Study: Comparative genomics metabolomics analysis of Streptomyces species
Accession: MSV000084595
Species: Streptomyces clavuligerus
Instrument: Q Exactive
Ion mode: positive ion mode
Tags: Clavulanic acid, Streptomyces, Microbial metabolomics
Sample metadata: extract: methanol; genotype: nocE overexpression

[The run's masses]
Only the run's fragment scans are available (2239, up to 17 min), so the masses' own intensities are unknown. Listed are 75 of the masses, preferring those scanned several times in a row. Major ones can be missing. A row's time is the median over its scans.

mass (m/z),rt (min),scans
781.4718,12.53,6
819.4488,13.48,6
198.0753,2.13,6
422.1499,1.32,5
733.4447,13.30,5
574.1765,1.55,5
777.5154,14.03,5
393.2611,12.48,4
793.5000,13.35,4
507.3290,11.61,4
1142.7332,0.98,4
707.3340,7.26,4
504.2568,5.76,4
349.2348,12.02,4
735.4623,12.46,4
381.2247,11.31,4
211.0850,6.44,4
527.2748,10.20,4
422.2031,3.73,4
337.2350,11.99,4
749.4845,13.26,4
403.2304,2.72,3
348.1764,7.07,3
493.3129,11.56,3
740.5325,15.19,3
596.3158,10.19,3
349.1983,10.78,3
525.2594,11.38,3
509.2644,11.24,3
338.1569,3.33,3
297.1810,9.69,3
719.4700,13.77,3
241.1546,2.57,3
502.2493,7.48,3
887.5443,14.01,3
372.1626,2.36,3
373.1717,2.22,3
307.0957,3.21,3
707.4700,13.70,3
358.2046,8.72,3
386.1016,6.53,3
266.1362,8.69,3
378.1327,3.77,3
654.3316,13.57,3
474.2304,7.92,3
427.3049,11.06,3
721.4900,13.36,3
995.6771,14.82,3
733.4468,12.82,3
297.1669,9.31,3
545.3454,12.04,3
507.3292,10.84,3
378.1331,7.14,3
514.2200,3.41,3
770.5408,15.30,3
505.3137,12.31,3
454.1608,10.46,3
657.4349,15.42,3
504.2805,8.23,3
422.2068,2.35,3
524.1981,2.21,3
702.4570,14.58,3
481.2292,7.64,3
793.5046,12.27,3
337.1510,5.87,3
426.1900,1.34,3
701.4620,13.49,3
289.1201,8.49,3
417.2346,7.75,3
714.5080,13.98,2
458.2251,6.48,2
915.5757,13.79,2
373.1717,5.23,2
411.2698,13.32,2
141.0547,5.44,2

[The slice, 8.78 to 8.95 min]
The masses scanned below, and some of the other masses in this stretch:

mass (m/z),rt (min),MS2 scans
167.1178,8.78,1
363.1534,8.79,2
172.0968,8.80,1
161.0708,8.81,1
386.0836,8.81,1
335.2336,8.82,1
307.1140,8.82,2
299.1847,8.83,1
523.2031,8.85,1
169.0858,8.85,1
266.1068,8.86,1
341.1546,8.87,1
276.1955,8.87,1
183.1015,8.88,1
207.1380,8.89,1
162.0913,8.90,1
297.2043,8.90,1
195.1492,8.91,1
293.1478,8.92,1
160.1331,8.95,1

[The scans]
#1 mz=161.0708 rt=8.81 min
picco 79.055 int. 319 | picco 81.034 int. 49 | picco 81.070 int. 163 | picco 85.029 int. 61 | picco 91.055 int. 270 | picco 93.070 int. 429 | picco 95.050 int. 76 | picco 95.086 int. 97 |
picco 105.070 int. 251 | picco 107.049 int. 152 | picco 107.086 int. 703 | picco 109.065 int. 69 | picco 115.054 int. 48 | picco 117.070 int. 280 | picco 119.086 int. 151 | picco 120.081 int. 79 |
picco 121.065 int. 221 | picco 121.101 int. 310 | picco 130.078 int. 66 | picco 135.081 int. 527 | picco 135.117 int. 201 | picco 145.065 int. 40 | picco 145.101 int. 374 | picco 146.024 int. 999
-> Tentative composition C9H9N2O+. Some main peaks are unassigned, so the spectrum may be mixed.

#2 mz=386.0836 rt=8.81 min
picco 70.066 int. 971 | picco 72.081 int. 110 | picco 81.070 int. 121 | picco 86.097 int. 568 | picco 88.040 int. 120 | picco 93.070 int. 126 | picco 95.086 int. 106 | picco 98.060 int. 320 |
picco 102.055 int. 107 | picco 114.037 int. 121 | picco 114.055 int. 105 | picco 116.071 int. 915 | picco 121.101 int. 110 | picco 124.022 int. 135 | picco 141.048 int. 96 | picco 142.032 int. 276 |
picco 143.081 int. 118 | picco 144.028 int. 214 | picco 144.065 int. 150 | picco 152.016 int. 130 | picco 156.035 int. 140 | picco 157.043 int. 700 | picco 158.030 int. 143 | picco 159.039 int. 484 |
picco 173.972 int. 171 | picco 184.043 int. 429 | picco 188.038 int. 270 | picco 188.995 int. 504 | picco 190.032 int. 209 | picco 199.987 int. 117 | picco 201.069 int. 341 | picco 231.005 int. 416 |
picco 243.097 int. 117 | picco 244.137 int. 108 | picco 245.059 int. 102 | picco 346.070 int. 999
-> By mass alone: 144.065 C6H10NO3+, 121.101 C9H13+, 116.071 C5H10NO2+, 114.055 C5H8NO2+, 102.055 C4H8NO2+, 98.060 C5H8NO+, 95.086 C7H11+, 93.070 C7H9+, 88.040 C3H6NO2+, 86.097 C5H12N+, 81.070 C6H9+. Possible markers: 86.097 (leucine or isoleucine immonium).

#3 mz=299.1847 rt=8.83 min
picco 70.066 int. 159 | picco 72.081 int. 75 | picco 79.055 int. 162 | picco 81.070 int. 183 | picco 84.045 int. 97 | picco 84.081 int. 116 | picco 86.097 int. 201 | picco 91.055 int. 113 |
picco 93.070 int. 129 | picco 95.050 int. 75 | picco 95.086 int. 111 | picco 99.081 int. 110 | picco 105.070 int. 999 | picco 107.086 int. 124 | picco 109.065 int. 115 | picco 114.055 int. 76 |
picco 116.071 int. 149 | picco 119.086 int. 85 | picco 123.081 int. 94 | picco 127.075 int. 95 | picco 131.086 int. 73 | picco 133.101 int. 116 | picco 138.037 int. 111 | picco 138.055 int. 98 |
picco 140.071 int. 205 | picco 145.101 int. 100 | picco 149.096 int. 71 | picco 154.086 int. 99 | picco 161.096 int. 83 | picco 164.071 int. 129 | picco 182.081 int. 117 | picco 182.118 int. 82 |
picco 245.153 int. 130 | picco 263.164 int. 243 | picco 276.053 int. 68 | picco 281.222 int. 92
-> Precursor loses 2 H2O to 263.164, 3 H2O to 245.153. By mass alone: 149.096 C10H13O+, 145.101 C11H13+, 133.101 C10H13+, 131.086 C10H11+, 127.075 C7H11O2+, 123.081 C8H11O+, 119.086 C9H11+, 109.065 C7H9O+, 107.086 C8H11+, 105.070 C8H9+, 99.081 C6H11O+, 95.086 C7H11+, 95.050 C6H7O+, 93.070 C7H9+, 91.055 C7H7+, 86.097 C5H12N+, 84.081 C5H10N+, 84.045 C4H6NO+, 81.070 C6H9+, 79.055 C6H7+. Possible markers: 86.097 (leucine or isoleucine immonium).

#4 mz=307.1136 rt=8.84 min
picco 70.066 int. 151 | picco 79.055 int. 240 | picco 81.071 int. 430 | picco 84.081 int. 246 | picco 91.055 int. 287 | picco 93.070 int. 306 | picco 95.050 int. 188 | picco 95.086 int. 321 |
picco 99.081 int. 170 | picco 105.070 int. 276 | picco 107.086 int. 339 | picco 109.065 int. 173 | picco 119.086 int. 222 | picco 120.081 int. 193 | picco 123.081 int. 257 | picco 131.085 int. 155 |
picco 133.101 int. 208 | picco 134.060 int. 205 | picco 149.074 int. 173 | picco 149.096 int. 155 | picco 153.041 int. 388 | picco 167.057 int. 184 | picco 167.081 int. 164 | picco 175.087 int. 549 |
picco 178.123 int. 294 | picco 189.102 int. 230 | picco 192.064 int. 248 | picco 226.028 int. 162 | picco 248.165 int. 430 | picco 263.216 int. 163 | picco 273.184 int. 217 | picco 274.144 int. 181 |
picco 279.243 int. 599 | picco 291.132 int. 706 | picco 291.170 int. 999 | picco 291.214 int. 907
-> By mass alone: 167.057 C6H7N4O2+, 133.101 C10H13+, 131.085 C10H11+, 123.081 C8H11O+, 119.086 C9H11+, 109.065 C7H9O+, 107.086 C8H11+, 105.070 C8H9+, 99.081 C6H11O+, 95.086 C7H11+, 95.050 C6H7O+, 93.070 C7H9+, 91.055 C7H7+, 84.081 C5H10N+. Possible markers: 91.055 (benzyl or tropylium), 84.081 (lysine or pipecolate immonium).

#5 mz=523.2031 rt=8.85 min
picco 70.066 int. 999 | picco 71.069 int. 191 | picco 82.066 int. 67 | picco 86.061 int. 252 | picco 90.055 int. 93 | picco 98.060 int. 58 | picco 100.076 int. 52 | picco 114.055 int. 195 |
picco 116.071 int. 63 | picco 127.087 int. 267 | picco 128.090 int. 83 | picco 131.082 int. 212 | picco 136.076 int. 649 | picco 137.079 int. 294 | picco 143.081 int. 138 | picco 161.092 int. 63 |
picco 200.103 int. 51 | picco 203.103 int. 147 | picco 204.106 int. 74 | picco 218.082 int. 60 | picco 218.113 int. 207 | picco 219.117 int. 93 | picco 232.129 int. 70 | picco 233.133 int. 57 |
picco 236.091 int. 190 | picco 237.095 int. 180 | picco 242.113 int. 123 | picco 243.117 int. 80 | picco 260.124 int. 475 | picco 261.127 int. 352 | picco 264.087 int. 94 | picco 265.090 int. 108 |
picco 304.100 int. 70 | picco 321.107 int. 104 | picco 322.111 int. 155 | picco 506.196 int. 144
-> Likely formula C23H30N4O10 ([M+H]+, ion C23H31N4O10+).
Peak assignments: 265.090: C20H11N+• | 264.087: C13H14NO5+ | 261.127: C19H17O+ | 260.124: C10H18N3O5+ | 243.117: C19H15+ | 242.113: C10H16N3O4+ | 236.091: C12H14NO4+ | 233.133: C18H17+ | 232.129: C9H18N3O4+ | 218.113: C8H16N3O4+ | 218.082: C12H12NO3+ | 203.103: C8H15N2O4+ | 200.103: C8H14N3O3+ | 161.092: C6H13N2O3+ | 143.081: C6H11N2O2+ | 136.076: C8H10NO+ | 131.082: C5H11N2O2+ | 127.087: C6H11N2O+ | 116.071: C5H10NO2+ | 114.055: C5H8NO2+ | 100.076: C5H10NO+ | 98.060: C5H8NO+ | 90.055: C3H8NO2+ | 86.061: C4H8NO+ | 82.066: C5H8N+ | 70.066: C4H8N+
Structure candidates for C23H30N4O10 [M+H]+, most likely first: O=C(O)CCC(=O)NC(Cc1ccc(O)cc1)C(=O)NCC(=O)N1CCCC1C(=O)NC(CO)C(=O)O (in silico) 18% | not listed 82%

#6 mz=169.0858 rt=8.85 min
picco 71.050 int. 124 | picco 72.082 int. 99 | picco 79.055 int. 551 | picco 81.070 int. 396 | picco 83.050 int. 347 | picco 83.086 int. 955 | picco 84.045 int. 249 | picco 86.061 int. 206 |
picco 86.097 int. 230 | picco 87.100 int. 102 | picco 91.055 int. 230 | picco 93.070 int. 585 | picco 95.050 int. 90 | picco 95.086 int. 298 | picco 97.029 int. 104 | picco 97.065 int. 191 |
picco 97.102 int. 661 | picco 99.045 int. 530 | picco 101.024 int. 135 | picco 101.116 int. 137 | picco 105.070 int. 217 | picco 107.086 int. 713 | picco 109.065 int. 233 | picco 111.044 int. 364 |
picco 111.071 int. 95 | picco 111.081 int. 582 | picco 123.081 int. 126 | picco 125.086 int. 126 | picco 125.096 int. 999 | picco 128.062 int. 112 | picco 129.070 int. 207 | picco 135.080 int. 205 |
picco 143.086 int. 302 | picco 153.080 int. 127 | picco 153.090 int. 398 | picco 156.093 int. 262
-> Level 4: C9H12O3 | [M+H]+.
Peak assignments: 125.096: C8H13O+ (loss of CO2) | 123.081: C8H11O+ (loss of CH2O2) | 111.081: C7H11O+ (loss of C2H2O2) | 111.044: C6H7O2+ (loss of C3H6O) | 109.065: C7H9O+ (loss of C2H4O2) | 107.086: C8H11+ (loss of CH2O3) | 105.070: C8H9+ (loss of CH2O2 + H2O) | 101.024: C4H5O3+ (loss of C5H8) | 99.045: C5H7O2+ (loss of C4H6O) | 97.102: C7H13+ (loss of C2O3) | 97.065: C6H9O+ (loss of C3H4O2) | 97.029: C5H5O2+ (loss of C4H8O) | 95.086: C7H11+ (loss of C2H2O3) | 95.050: C6H7O+ (loss of C3H6O2) | 93.070: C7H9+ (loss of C2H4O3) | 91.055: C7H7+ (loss of C2H6O3) | 83.086: C6H11+ (loss of C3H2O3) | 83.050: C5H7O+ (loss of C4H6O2) | 81.070: C6H9+ (loss of C3H4O3) | 79.055: C6H7+ (loss of C3H6O3) | 71.050: C4H7O+ (loss of C5H6O2)

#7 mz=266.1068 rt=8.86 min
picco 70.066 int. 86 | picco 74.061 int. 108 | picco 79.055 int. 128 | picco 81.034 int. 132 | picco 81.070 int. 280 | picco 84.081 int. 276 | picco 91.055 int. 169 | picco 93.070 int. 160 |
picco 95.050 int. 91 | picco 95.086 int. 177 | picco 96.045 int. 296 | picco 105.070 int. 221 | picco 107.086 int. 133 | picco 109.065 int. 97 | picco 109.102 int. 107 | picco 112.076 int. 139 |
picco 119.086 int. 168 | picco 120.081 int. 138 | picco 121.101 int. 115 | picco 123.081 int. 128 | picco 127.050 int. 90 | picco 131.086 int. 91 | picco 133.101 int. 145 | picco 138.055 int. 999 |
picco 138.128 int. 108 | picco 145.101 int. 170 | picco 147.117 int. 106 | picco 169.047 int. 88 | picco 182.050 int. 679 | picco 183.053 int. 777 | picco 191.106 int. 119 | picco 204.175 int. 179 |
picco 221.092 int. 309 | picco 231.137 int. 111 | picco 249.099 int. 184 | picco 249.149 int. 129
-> Tentative composition C11H16N5OS+. This spectrum alone may not be enough to confirm it.
Peak assignments: 191.106: C10H13N3O+• | 182.050: C6H8N5S+ (loss of C5H8O) | 138.128: C9H16N+ (loss of C2N4OS) | 123.081: C8H11O+ (loss of C3H5N5S) | 120.081: C8H10N+ (loss of C3H6N4OS) | 112.076: C6H10NO+ (loss of C5H6N4S) | 109.102: C8H13+ (loss of C3H3N5OS) | 109.065: C7H9O+ (loss of C4H7N5S) | 107.086: C8H11+ (loss of C3H5N5OS) | 105.070: C8H9+ (loss of C3H7N5OS) | 96.045: C5H6NO+ (loss of C6H10N4S) | 95.086: C7H11+ (loss of C4H5N5OS) | 95.050: C6H7O+ (loss of C5H9N5S) | 93.070: C7H9+ (loss of C4H7N5OS) | 91.055: C7H7+ (loss of C4H9N5OS) | 84.081: C5H10N+ (loss of C6H6N4OS) | 81.070: C6H9+ (loss of C5H7N5OS) | 81.034: C5H5O+ (loss of C6H11N5S) | 79.055: C6H7+ (loss of C5H9N5OS) | 74.061: C3H8NO+ (loss of C8H8N4S) | 70.066: C4H8N+ (loss of C7H8N4OS)
Structure candidates for C11H15N5OS [M+H]+, most likely first: CSc1nc(NCC=C(C)C)c2[nH]c(=O)[nH]c2n1 (in silico) 10% | not listed 90%

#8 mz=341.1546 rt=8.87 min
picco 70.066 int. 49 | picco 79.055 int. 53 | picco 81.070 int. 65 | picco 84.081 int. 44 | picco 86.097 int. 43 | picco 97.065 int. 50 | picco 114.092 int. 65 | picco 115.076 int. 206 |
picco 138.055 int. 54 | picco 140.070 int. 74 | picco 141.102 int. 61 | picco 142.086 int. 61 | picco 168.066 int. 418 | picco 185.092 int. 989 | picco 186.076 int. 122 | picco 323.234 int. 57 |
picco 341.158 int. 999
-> By mass alone: 168.066 C8H10NO3+, 142.086 C7H12NO2+, 141.102 C7H13N2O+, 140.070 C7H10NO2+, 138.055 C7H8NO2+, 115.076 C6H11O2+, 114.092 C6H12NO+, 97.065 C6H9O+, 81.070 C6H9+, 79.055 C6H7+.

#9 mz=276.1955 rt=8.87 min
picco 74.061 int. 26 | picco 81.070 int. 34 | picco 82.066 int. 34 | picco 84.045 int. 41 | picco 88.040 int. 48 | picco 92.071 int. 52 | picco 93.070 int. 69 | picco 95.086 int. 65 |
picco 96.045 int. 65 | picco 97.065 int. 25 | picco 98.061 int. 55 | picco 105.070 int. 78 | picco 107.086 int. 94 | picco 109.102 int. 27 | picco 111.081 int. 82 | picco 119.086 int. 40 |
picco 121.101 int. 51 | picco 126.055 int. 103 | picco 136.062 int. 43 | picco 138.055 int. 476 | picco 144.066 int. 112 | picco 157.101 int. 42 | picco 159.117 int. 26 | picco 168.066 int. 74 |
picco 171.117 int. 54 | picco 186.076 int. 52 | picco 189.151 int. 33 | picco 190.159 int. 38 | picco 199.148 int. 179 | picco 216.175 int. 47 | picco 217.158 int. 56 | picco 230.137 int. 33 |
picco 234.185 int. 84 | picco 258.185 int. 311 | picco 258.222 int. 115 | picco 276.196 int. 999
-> Tentative composition C17H26NO2+.
Peak assignments: 276.196: C17H26NO2+ (precursor) | 258.185: C17H24NO+ (loss of H2O) | 234.185: C15H24NO+ (loss of C2H2O) | 217.158: C15H21O+ (loss of C2H5NO) | 216.175: C15H22N+ (loss of C2H4O2) | 199.148: C15H19+ (loss of C2H7NO2) | 190.159: C13H20N+ (loss of C4H6O2) | 171.117: C13H15+ (loss of C4H11NO2) | 159.117: C12H15+ (loss of C5H11NO2) | 157.101: C12H13+ (loss of C5H13NO2) | 138.055: C7H8NO2+ (loss of C10H18) | 126.055: C6H8NO2+ (loss of C11H18) | 121.101: C9H13+ (loss of C8H13NO2) | 119.086: C9H11+ (loss of C8H15NO2) | 111.081: C7H11O+ (loss of C10H15NO) | 109.102: C8H13+ (loss of C9H13NO2) | 107.086: C8H11+ (loss of C9H15NO2) | 105.070: C8H9+ (loss of C9H17NO2) | 98.061: C5H8NO+ (loss of C12H18O) | 97.065: C6H9O+ (loss of C11H17NO) | 96.045: C5H6NO+ (loss of C12H20O) | 95.086: C7H11+ (loss of C10H15NO2) | 93.070: C7H9+ (loss of C10H17NO2) | 92.071: C3H10NO2+ (loss of C14H16) | 88.040: C3H6NO2+ (loss of C14H20) | 84.045: C4H6NO+ (loss of C13H20O) | 82.066: C5H8N+ (loss of C12H18O2) | 81.070: C6H9+ (loss of C11H17NO2) | 74.061: C3H8NO+

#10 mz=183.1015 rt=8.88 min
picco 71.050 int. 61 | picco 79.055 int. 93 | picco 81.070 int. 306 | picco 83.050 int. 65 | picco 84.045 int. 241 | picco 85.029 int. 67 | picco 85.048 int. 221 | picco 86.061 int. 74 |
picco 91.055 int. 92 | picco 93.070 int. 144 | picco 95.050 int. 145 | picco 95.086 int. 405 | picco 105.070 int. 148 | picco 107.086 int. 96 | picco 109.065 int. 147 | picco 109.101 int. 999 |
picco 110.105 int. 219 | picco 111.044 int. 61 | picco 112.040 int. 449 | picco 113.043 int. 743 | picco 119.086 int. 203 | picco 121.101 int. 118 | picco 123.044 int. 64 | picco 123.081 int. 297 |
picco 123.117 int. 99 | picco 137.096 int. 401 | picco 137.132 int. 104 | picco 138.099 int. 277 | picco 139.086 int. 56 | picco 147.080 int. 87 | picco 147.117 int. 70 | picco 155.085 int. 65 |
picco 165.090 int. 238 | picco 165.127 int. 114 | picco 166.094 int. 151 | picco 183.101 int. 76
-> Composition C10H15O3+; not identified further.
Peak assignments: 183.101: C10H15O3+ (precursor) | 165.090: C10H13O2+ (loss of H2O) | 147.080: C10H11O+ (loss of 2 H2O) | 137.096: C9H13O+ (loss of CH2O2) | 123.081: C8H11O+ (loss of C2H4O2) | 123.044: C7H7O2+ (loss of C3H8O) | 121.101: C9H13+ (loss of CH2O3) | 119.086: C9H11+ (loss of CH2O2 + H2O) | 111.044: C6H7O2+ (loss of C4H8O) | 109.101: C8H13+ (loss of C2H2O3) | 109.065: C7H9O+ (loss of C3H6O2) | 107.086: C8H11+ (loss of C2H4O3) | 105.070: C8H9+ (loss of C2H6O3) | 95.086: C7H11+ (loss of C3H4O3) | 95.050: C6H7O+ (loss of C4H8O2) | 93.070: C7H9+ (loss of C3H6O3) | 91.055: C7H7+ (loss of C3H8O3) | 85.029: C4H5O2+ (loss of C6H10O) | 83.050: C5H7O+ (loss of C5H8O2) | 81.070: C6H9+ (loss of C4H6O3) | 79.055: C6H7+ (loss of C4H8O3) | 71.050: C4H7O+ (loss of C6H8O2)

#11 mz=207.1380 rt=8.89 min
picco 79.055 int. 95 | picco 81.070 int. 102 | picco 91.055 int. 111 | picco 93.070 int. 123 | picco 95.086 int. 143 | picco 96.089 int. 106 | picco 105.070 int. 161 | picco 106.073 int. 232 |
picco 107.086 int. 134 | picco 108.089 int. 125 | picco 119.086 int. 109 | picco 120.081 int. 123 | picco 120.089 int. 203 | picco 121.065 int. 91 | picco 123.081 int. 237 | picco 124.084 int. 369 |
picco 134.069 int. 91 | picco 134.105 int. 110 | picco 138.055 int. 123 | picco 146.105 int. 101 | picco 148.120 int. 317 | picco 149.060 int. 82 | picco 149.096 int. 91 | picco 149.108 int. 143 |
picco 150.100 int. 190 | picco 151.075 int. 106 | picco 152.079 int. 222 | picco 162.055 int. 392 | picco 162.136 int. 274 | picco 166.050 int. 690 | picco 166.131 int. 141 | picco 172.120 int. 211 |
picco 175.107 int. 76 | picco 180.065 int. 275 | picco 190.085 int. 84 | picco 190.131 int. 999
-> Precursor loses C4H8 to 151.075. By mass alone: 149.108 C9H13N2+, 149.096 C10H13O+, 123.081 C8H11O+, 121.065 C8H9O+, 119.086 C9H11+, 107.086 C8H11+, 105.070 C8H9+, 95.086 C7H11+, 93.070 C7H9+, 91.055 C7H7+, 81.070 C6H9+.

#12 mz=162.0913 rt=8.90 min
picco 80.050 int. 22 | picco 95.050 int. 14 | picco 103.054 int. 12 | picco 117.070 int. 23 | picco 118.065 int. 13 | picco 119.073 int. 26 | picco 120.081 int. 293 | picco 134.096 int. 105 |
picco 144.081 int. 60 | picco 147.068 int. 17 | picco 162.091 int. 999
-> Composition C10H12NO+; not identified further.
Peak assignments: 162.091: C10H12NO+ (precursor) | 144.081: C10H10N+ (loss of H2O) | 134.096: C9H12N+ (loss of CO) | 120.081: C8H10N+ (loss of C2H2O) | 118.065: C8H8N+ (loss of C2H4O) | 117.070: C9H9+ (loss of CH3NO) | 103.054: C8H7+ (loss of C2H5NO) | 95.050: C6H7O+ (loss of C4H5N) | 80.050: C5H6N+ (loss of C5H6O)

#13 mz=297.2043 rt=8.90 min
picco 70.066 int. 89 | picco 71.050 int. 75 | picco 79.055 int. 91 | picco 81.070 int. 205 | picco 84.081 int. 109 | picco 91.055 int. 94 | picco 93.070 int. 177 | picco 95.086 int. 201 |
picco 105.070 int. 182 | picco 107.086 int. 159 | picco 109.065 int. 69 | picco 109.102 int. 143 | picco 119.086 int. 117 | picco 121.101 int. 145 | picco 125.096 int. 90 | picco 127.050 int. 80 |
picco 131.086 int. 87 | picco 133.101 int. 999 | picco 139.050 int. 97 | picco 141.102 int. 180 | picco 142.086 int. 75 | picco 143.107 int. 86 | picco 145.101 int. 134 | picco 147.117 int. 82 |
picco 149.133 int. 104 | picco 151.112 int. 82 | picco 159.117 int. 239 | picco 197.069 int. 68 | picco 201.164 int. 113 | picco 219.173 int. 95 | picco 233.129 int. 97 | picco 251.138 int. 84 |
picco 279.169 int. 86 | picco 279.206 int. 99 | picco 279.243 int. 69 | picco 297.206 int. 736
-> By mass alone: 151.112 C10H15O+, 149.133 C11H17+, 147.117 C11H15+, 143.107 C8H15O2+, 133.101 C10H13+, 125.096 C8H13O+, 121.101 C9H13+, 119.086 C9H11+, 95.086 C7H11+, 93.070 C7H9+, 91.055 C7H7+, 84.081 C5H10N+, 81.070 C6H9+.

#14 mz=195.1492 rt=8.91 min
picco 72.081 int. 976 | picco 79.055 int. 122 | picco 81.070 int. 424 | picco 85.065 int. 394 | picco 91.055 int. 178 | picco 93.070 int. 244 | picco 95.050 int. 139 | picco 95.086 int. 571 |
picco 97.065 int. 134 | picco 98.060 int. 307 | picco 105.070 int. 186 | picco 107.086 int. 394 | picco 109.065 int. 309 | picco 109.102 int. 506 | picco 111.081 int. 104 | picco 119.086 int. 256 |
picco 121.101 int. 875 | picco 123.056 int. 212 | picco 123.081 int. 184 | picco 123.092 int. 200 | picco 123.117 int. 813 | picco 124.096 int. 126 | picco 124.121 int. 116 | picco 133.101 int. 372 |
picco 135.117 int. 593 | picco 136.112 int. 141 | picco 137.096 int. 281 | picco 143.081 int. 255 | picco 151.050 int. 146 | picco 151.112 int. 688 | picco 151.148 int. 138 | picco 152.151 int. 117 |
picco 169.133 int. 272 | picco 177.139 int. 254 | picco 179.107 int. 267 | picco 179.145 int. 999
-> Composition C11H19N2O+; not identified further. This scan alone may not settle the call.
Peak assignments: 177.139: C11H17N2+ (loss of H2O) | 169.133: C9H17N2O+ (loss of C2H2) | 151.112: C10H15O+ (loss of CH4N2) | 137.096: C9H13O+ (loss of C2H6N2) | 136.112: C9H14N+ (loss of C2H5NO) | 135.117: C10H15+ (loss of CH4N2O) | 133.101: C10H13+ (loss of CH6N2O) | 123.117: C9H15+ (loss of C2H4N2O) | 123.092: C7H11N2+ (loss of C4H8O) | 123.081: C8H11O+ (loss of C3H8N2) | 123.056: C6H7N2O+ (loss of C5H12) | 121.101: C9H13+ (loss of C2H6N2O) | 119.086: C9H11+ (loss of C2H8N2O) | 111.081: C7H11O+ (loss of C4H8N2) | 109.102: C8H13+ (loss of C3H6N2O) | 109.065: C7H9O+ (loss of C4H10N2) | 107.086: C8H11+ (loss of C3H8N2O) | 105.070: C8H9+ (loss of C3H10N2O) | 98.060: C5H8NO+ (loss of C6H11N) | 97.065: C6H9O+ (loss of C5H10N2) | 95.086: C7H11+ (loss of C4H8N2O) | 95.050: C6H7O+ (loss of C5H12N2) | 93.070: C7H9+ (loss of C4H10N2O) | 91.055: C7H7+ (loss of C4H12N2O) | 85.065: C5H9O+ (loss of C6H10N2) | 81.070: C6H9+ (loss of C5H10N2O) | 79.055: C6H7+ (loss of C5H12N2O) | 72.081: C4H10N+ (loss of C7H9NO)

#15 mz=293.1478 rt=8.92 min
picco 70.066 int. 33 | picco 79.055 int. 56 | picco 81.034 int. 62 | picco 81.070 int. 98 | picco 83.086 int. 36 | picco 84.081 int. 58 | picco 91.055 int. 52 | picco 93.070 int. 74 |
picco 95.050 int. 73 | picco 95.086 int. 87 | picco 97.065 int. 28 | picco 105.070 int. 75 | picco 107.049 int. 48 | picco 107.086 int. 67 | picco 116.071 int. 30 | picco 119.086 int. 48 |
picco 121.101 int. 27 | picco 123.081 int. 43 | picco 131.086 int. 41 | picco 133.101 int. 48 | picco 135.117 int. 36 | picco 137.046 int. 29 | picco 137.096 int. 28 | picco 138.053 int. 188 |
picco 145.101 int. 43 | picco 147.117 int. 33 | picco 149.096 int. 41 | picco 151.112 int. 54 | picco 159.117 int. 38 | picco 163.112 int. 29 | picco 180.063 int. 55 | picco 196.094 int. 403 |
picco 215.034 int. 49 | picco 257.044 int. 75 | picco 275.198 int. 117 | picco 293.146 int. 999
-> By mass alone: 163.112 C11H15O+, 159.117 C12H15+, 151.112 C10H15O+, 149.096 C10H13O+, 147.117 C11H15+, 145.101 C11H13+, 137.096 C9H13O+, 135.117 C10H15+, 133.101 C10H13+, 131.086 C10H11+, 123.081 C8H11O+, 121.101 C9H13+, 119.086 C9H11+, 116.071 C5H10NO2+, 107.086 C8H11+, 107.049 C7H7O+, 105.070 C8H9+, 97.065 C6H9O+, 95.086 C7H11+, 95.050 C6H7O+, 93.070 C7H9+, 91.055 C7H7+, 84.081 C5H10N+, 83.086 C6H11+, 81.070 C6H9+, 81.034 C5H5O+, 79.055 C6H7+.

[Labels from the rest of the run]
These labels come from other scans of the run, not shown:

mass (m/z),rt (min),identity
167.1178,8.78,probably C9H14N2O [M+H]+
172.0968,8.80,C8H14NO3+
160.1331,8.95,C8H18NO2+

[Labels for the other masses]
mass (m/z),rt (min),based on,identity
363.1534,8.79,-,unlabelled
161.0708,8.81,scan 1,tentatively C9H9N2O+ (the spectrum may be mixed)
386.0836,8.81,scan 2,unlabelled
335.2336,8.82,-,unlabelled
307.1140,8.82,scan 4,unlabelled
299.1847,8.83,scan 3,unlabelled
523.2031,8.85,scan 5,probably C23H30N4O10 [M+H]+
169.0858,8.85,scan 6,probably C9H12O3 [M+H]+
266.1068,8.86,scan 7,tentatively C11H16N5OS+
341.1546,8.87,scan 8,unlabelled
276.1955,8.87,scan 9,tentatively C17H26NO2+
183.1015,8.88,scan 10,C10H15O3+
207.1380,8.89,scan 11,unlabelled
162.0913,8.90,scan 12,C10H12NO+
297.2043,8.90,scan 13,unlabelled
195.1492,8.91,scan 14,probably C11H19N2O+
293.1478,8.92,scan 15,unlabelled